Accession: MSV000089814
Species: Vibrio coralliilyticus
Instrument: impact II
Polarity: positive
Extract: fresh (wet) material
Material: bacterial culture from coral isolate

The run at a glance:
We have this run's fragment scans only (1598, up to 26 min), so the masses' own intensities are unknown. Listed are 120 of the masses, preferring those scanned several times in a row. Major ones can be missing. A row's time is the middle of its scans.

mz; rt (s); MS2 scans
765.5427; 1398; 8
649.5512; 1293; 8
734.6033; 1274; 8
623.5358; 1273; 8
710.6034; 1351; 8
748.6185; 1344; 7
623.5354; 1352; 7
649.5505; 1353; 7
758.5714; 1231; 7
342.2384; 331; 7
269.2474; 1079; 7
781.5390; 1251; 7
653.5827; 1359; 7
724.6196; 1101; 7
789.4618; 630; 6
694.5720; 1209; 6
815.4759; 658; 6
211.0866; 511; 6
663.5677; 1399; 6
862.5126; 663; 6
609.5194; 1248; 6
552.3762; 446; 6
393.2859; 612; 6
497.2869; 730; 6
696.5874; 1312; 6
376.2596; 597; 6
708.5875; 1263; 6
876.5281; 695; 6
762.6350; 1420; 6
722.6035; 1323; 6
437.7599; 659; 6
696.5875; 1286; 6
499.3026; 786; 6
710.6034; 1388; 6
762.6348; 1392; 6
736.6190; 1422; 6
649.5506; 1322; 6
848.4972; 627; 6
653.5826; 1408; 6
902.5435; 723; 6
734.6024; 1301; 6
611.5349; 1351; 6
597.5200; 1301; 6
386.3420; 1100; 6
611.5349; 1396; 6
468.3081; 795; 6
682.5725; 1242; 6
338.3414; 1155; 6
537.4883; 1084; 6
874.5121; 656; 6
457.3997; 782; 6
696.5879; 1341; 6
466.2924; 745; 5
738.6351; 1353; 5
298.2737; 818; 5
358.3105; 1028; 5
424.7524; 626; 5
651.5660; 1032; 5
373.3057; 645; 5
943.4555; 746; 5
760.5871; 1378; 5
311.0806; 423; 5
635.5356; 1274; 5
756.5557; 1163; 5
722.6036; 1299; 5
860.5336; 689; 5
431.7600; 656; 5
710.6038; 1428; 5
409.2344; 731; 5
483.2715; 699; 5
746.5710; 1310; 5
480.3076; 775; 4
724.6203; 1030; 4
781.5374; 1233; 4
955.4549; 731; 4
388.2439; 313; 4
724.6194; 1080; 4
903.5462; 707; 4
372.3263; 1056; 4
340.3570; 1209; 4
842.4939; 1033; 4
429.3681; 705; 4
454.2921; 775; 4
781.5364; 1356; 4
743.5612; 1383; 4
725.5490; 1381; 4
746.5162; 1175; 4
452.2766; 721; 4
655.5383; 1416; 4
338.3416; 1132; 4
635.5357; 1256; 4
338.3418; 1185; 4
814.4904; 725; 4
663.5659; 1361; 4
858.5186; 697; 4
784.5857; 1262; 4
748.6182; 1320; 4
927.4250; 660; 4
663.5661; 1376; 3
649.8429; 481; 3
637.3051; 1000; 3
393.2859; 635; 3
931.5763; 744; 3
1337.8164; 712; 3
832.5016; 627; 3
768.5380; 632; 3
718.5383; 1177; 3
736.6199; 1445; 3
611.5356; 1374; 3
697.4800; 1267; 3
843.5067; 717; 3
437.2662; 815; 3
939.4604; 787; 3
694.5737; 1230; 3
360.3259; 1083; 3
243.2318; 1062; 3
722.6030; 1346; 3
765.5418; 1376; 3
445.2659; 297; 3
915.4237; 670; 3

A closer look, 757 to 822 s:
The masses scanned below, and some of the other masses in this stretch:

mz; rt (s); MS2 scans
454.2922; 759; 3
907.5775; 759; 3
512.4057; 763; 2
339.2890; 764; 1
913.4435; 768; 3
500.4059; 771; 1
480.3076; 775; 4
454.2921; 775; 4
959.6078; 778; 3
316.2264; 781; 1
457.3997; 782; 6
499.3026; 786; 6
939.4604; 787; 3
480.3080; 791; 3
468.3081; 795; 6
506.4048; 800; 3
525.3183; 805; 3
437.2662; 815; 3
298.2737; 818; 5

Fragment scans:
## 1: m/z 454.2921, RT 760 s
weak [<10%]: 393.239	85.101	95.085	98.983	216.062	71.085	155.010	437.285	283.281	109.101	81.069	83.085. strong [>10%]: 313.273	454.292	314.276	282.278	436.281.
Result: Fragments are those of a lysophosphatidylethanolamine. Mass fits LPE 16:0, C21H44NO7P, as [M+H]+.
Assigned peaks: 454.292 C21H45NO7P+ (precursor); 436.281 C21H43NO6P+ (H2O lost); 393.239 C19H38O6P+ (C2H7NO lost); 313.273 C19H37O3+; 282.278 C18H36NO+; 216.062 C5H15NO6P+; 98.983 H4O4P+; 95.085 C7H11+; 85.101 C6H13+

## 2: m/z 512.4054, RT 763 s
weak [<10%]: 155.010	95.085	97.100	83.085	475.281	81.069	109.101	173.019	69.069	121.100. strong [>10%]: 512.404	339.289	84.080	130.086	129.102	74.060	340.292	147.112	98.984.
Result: Likely formula C28H53N3O5 ([M+H]+, ion C28H54N3O5+). Class: Carboxylic acids and derivatives.
Possible structures for C28H53N3O5 [M+H]+ (probability): CCCCCCCCC=CCCCCCCCC(=O)NC(C(=O)NC(CCCCN)C(=O)O)C(C)O (in silico): 8%; CCCCCCCCC=CCCCCCCCC(=O)NC(CCCCN)C(=O)NC(C(=O)O)C(C)O (in silico): 4%; CCCCCCCCC=CCCCCCCCC(=O)OC(C)C(N)C(=O)NC(CCCCN)C(=O)O (in silico): 3%; something else: 85%
Assigned peaks: 512.404 C28H54N3O5+ (precursor); 339.289 C21H39O3+; 173.019 C5H5N2O5+; 147.112 C6H15N2O2+; 130.086 C6H12NO2+; 129.102 C6H13N2O+; 109.101 C8H13+; 97.100 C7H13+; 95.085 C7H11+; 84.080 C5H10N+; 83.085 C6H11+; 81.069 C6H9+; 74.060 C3H8NO+; 69.069 C5H9+

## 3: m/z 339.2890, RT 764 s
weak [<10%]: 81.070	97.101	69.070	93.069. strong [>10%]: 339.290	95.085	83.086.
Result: The ion is C21H39O3+. Possibly formed in the source.
Assigned peaks: 339.290 C21H39O3+ (precursor); 97.101 C7H13+; 95.085 C7H11+; 93.069 C7H9+; 83.086 C6H11+; 81.070 C6H9+; 69.070 C5H9+

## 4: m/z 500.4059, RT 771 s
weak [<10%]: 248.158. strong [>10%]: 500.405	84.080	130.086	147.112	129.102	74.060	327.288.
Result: Likely formula C27H53N3O5 ([M+H]+, ion C27H54N3O5+).
Possible structures for C27H53N3O5 [M+H]+ (probability): CCCCCCCCCCCCCCCCC(=O)NC(C(=O)NC(CCCCN)C(=O)O)C(C)O (in silico): 11%; CCCCCCCCCCCCCCCCC(=O)NC(CCCCN)C(=O)NC(C(=O)O)C(C)O (in silico): 3%; something else: 86%
Assigned peaks: 500.405 C27H54N3O5+ (precursor); 327.288 C20H39O3+; 147.112 C6H15N2O2+; 130.086 C6H12NO2+; 129.102 C6H13N2O+; 84.080 C5H10N+; 74.060 C3H8NO+

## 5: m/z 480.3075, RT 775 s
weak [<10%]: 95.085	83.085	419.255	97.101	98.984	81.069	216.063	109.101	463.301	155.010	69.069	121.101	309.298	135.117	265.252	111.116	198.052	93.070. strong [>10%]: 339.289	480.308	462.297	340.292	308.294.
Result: Level 3: LPE 18:1 | C23H46NO7P | [M+H]+.
Assigned peaks: 480.308 C23H47NO7P+ (precursor); 462.297 C23H45NO6P+ (H2O lost); 419.255 C21H40O6P+ (C2H7NO lost); 339.289 C21H39O3+; 308.294 C20H38NO+; 216.063 C5H15NO6P+; 155.010 C3H8O5P+; 109.101 C8H13+; 98.984 H4O4P+; 97.101 C7H13+; 95.085 C7H11+; 83.085 C6H11+; 81.069 C6H9+

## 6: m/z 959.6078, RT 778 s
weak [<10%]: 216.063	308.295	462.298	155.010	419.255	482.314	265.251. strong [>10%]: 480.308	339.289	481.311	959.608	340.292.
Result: Appears at about the same time as scan 5, and the two masses fit one molecule, C23H46NO7P, as [M+H]+ there and [2M+H]+ here. So this ion is probably C46H93N2O14P2+.
Assigned peaks: 959.608 C46H93N2O14P2+ (precursor); 339.289 C21H39O3+; 308.295 C20H38NO+; 216.063 C5H15NO6P+

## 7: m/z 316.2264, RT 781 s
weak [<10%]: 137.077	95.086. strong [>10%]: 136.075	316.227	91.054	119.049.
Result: The ion is C20H30NO2+.
Assigned peaks: 316.227 C20H30NO2+ (precursor); 136.075 C8H10NO+; 119.049 C8H7O+; 91.054 C7H7+

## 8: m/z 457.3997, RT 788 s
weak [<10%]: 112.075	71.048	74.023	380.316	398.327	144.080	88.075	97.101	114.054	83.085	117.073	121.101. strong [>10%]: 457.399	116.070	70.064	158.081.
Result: Ranked ion formulas (unconfirmed): C26H53N2O4+, score 0.68. Top candidate: [M+H]+ of C26H52N2O4. Assuming C26H53N2O4+: assigned ions: 398.327 C23H44NO4+, 380.316 C23H42NO3+, 158.081 C7H12NO3+, 144.080 C10H10N+, 116.070 C5H10NO2+, 114.054 C5H8NO2+, 112.075 C6H10NO+, 97.101 C7H13+, 88.075 C4H10NO+, 83.085 C6H11+, 74.023 C2H4NO2+, 71.048 C4H7O+, 70.064 C4H8N+. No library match.

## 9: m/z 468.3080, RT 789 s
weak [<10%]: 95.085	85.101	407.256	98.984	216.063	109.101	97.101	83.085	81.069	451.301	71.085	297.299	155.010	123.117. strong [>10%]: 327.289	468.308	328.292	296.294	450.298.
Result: LPE 17:0, C22H46NO7P, [M+H]+; lysophosphatidylethanolamine by its class-specific fragments.
Assigned peaks: 468.308 C22H47NO7P+ (precursor); 450.298 C22H45NO6P+ (H2O lost); 407.256 C20H40O6P+ (C2H7NO lost); 327.289 C20H39O3+; 296.294 C19H38NO+; 216.063 C5H15NO6P+; 109.101 C8H13+; 98.984 H4O4P+; 97.101 C7H13+; 95.085 C7H11+; 85.101 C6H13+

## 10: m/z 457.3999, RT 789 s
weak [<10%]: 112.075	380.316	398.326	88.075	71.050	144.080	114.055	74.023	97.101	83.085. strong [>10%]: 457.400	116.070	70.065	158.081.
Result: Precursor loses C3H9N to 398.326. Ranked ion formulas (unconfirmed): C26H53N2O4+, score 0.73. Top candidate: [M+H]+ of C26H52N2O4. Assuming C26H53N2O4+: fragments: 398.326 C23H44NO4+, 380.316 C23H42NO3+, 158.081 C7H12NO3+, 144.080 C10H10N+, 116.070 C5H10NO2+, 114.055 C5H8NO2+, 112.075 C6H10NO+, 97.101 C7H13+, 88.075 C4H10NO+, 83.085 C6H11+, 74.023 C2H4NO2+, 71.050 C4H7O+, 70.065 C4H8N+. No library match.

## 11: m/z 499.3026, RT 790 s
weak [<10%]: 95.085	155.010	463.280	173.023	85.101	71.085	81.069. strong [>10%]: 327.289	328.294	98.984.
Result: Tentatively the lipid LPG 17:0 (C23H47O9P, [M+H]+).
Assigned peaks: 463.280 C23H44O7P+ (2 H2O lost); 327.289 C20H39O3+; 155.010 C3H8O5P+; 98.984 H4O4P+; 95.085 C7H11+; 85.101 C6H13+

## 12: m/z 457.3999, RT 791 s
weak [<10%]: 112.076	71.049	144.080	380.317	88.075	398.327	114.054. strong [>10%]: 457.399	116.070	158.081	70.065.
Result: Ranked ion formulas (unconfirmed): C26H53N2O4+, score 0.71. Top candidate: [M+H]+ of C26H52N2O4. Assuming C26H53N2O4+: assigned product ions: 398.327 C23H44NO4+, 158.081 C7H12NO3+, 144.080 C10H10N+, 116.070 C5H10NO2+, 114.054 C5H8NO2+, 112.076 C6H10NO+, 88.075 C4H10NO+, 71.049 C4H7O+, 70.065 C4H8N+. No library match.

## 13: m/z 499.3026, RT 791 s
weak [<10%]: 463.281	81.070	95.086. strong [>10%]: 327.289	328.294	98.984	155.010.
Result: Tentatively the lipid LPG 17:0 (C23H47O9P, [M+H]+).
Assigned peaks: 463.281 C23H44O7P+ (2 H2O lost); 327.289 C20H39O3+; 155.010 C3H8O5P+; 98.984 H4O4P+; 95.086 C7H11+; 81.070 C6H9+

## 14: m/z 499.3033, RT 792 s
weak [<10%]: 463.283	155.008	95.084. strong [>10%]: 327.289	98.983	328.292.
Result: Tentatively the lipid LPG 17:0 (C23H47O9P, [M+H]+).
Assigned peaks: 327.289 C20H39O3+; 98.983 H4O4P+

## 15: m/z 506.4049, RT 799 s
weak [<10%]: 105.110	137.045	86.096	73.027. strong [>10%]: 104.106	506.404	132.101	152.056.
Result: Fragments with one fitting formula: 104.106 C5H14NO+. Often a marker: 104.106 (choline); isomers are possible. Ranked ion formulas (unconfirmed): C28H60NO2S2+, score 0.35. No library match.

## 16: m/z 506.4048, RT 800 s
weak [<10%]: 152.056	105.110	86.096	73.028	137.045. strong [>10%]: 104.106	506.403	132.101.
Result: Fragments with one fitting formula: 104.106 C5H14NO+. Often a marker: 104.106 (choline); isomers are possible. Ranked ion formulas (unconfirmed): C27H56NO7+, score 0.70. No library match.

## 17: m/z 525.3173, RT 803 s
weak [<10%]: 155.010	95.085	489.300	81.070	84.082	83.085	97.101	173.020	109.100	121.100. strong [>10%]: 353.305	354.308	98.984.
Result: Likely formula C25H49O9P ([M+H]+, ion C25H50O9P+). Class: Glycerophospholipids.
Assigned peaks: 353.305 C22H41O3+; 173.020 C3H10O6P+; 155.010 C3H8O5P+; 121.100 C9H13+; 109.100 C8H13+; 98.984 H4O4P+; 97.101 C7H13+; 95.085 C7H11+; 83.085 C6H11+; 81.070 C6H9+

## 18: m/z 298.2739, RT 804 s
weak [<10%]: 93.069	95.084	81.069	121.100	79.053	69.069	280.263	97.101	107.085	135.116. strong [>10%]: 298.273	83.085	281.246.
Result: Tentatively the lipid NAE 16:1 (C18H35NO2, [M+H]+).
Assigned peaks: 298.273 C18H36NO2+ (precursor); 281.246 C18H33O2+ (NH3 lost); 280.263 C18H34NO+ (H2O lost); 135.116 C10H15+; 121.100 C9H13+; 107.085 C8H11+; 97.101 C7H13+; 95.084 C7H11+; 93.069 C7H9+; 83.085 C6H11+; 81.069 C6H9+; 79.053 C6H7+; 69.069 C5H9+

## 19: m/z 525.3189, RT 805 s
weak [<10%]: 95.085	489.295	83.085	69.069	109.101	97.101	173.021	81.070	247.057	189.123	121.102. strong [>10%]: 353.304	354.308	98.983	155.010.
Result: Likely formula C25H49O9P ([M+H]+, ion C25H50O9P+). Class: Glycerophospholipids.
Assigned peaks: 489.295 C25H46O7P+ (2 H2O lost); 353.304 C22H41O3+; 247.057 C6H16O8P+; 173.021 C3H10O6P+; 155.010 C3H8O5P+; 109.101 C8H13+; 98.983 H4O4P+; 97.101 C7H13+; 95.085 C7H11+; 83.085 C6H11+; 81.070 C6H9+; 69.069 C5H9+

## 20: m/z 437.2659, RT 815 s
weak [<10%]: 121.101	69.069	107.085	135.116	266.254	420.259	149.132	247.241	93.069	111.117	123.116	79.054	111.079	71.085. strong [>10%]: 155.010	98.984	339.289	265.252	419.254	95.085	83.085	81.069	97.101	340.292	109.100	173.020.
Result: C21H41O7P, seen as [M+H]+: LPA 18:1. Belongs to lysophosphatidic acid.
Assigned peaks: 339.289 C21H39O3+ (H3PO4 lost); 265.252 C18H33O+; 247.241 C18H31+; 173.020 C3H10O6P+; 155.010 C3H8O5P+; 149.132 C11H17+; 135.116 C10H15+; 123.116 C9H15+; 121.101 C9H13+; 111.117 C8H15+; 111.079 C7H11O+; 109.100 C8H13+; 107.085 C8H11+; 98.984 H4O4P+; 97.101 C7H13+; 95.085 C7H11+; 93.069 C7H9+; 83.085 C6H11+; 81.069 C6H9+

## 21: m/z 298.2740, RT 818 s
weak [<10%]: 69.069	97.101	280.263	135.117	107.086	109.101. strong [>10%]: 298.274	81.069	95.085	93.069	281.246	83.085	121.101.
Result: Tentatively the lipid NAE 16:1 (C18H35NO2, [M+H]+).
Assigned peaks: 298.274 C18H36NO2+ (precursor); 281.246 C18H33O2+ (NH3 lost); 280.263 C18H34NO+ (H2O lost); 135.117 C10H15+; 121.101 C9H13+; 109.101 C8H13+; 107.086 C8H11+; 97.101 C7H13+; 95.085 C7H11+; 93.069 C7H9+; 83.085 C6H11+; 81.069 C6H9+; 69.069 C5H9+

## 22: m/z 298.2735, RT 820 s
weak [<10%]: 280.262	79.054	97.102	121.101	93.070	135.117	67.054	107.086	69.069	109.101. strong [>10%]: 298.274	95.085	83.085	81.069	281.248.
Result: Tentatively the lipid NAE 16:1 (C18H35NO2, [M+H]+).
Assigned peaks: 298.274 C18H36NO2+ (precursor); 281.248 C18H33O2+ (NH3 lost); 280.262 C18H34NO+ (H2O lost); 135.117 C10H15+; 121.101 C9H13+; 109.101 C8H13+; 107.086 C8H11+; 97.102 C7H13+; 95.085 C7H11+; 93.070 C7H9+; 83.085 C6H11+; 81.069 C6H9+; 79.054 C6H7+; 69.069 C5H9+; 67.054 C5H7+

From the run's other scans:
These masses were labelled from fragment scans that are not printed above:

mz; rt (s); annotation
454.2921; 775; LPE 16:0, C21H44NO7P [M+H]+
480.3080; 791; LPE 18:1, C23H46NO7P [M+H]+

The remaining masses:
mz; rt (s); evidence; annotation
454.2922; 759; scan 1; LPE 16:0, C21H44NO7P [M+H]+
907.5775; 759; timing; probably [2M+H]+ of the molecule that gives 454.2922 (LPE 16:0)
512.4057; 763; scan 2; probably C28H53N3O5 [M+H]+
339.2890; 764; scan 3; C21H39O3+
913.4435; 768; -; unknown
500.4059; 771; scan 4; probably C27H53N3O5 [M+H]+
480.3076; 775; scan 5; LPE 18:1, C23H46NO7P [M+H]+
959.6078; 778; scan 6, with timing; probably [2M+H]+ of the molecule that gives 480.3076 (LPE 18:1)
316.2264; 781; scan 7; C20H30NO2+
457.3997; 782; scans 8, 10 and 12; unknown
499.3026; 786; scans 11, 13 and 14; tentatively LPG 17:0, C23H47O9P [M+H]+
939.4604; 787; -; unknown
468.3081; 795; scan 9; LPE 17:0, C22H46NO7P [M+H]+
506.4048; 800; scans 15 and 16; unknown
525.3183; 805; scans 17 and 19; probably C25H49O9P [M+H]+
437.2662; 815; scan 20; putatively LPA 18:1, C21H41O7P [M+H]+
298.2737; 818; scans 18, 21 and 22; tentatively NAE 16:1, C18H35NO2 [M+H]+

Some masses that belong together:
- At 759 s, 2 masses probably come from one molecule, LPE 16:0 (C21H44NO7P): 454.2922 [M+H]+ and 907.5775 [2M+H]+.
- At 775 s, 2 masses probably come from one molecule, LPE 18:1 (C23H46NO7P): 480.3076 [M+H]+ and 959.6078 [2M+H]+.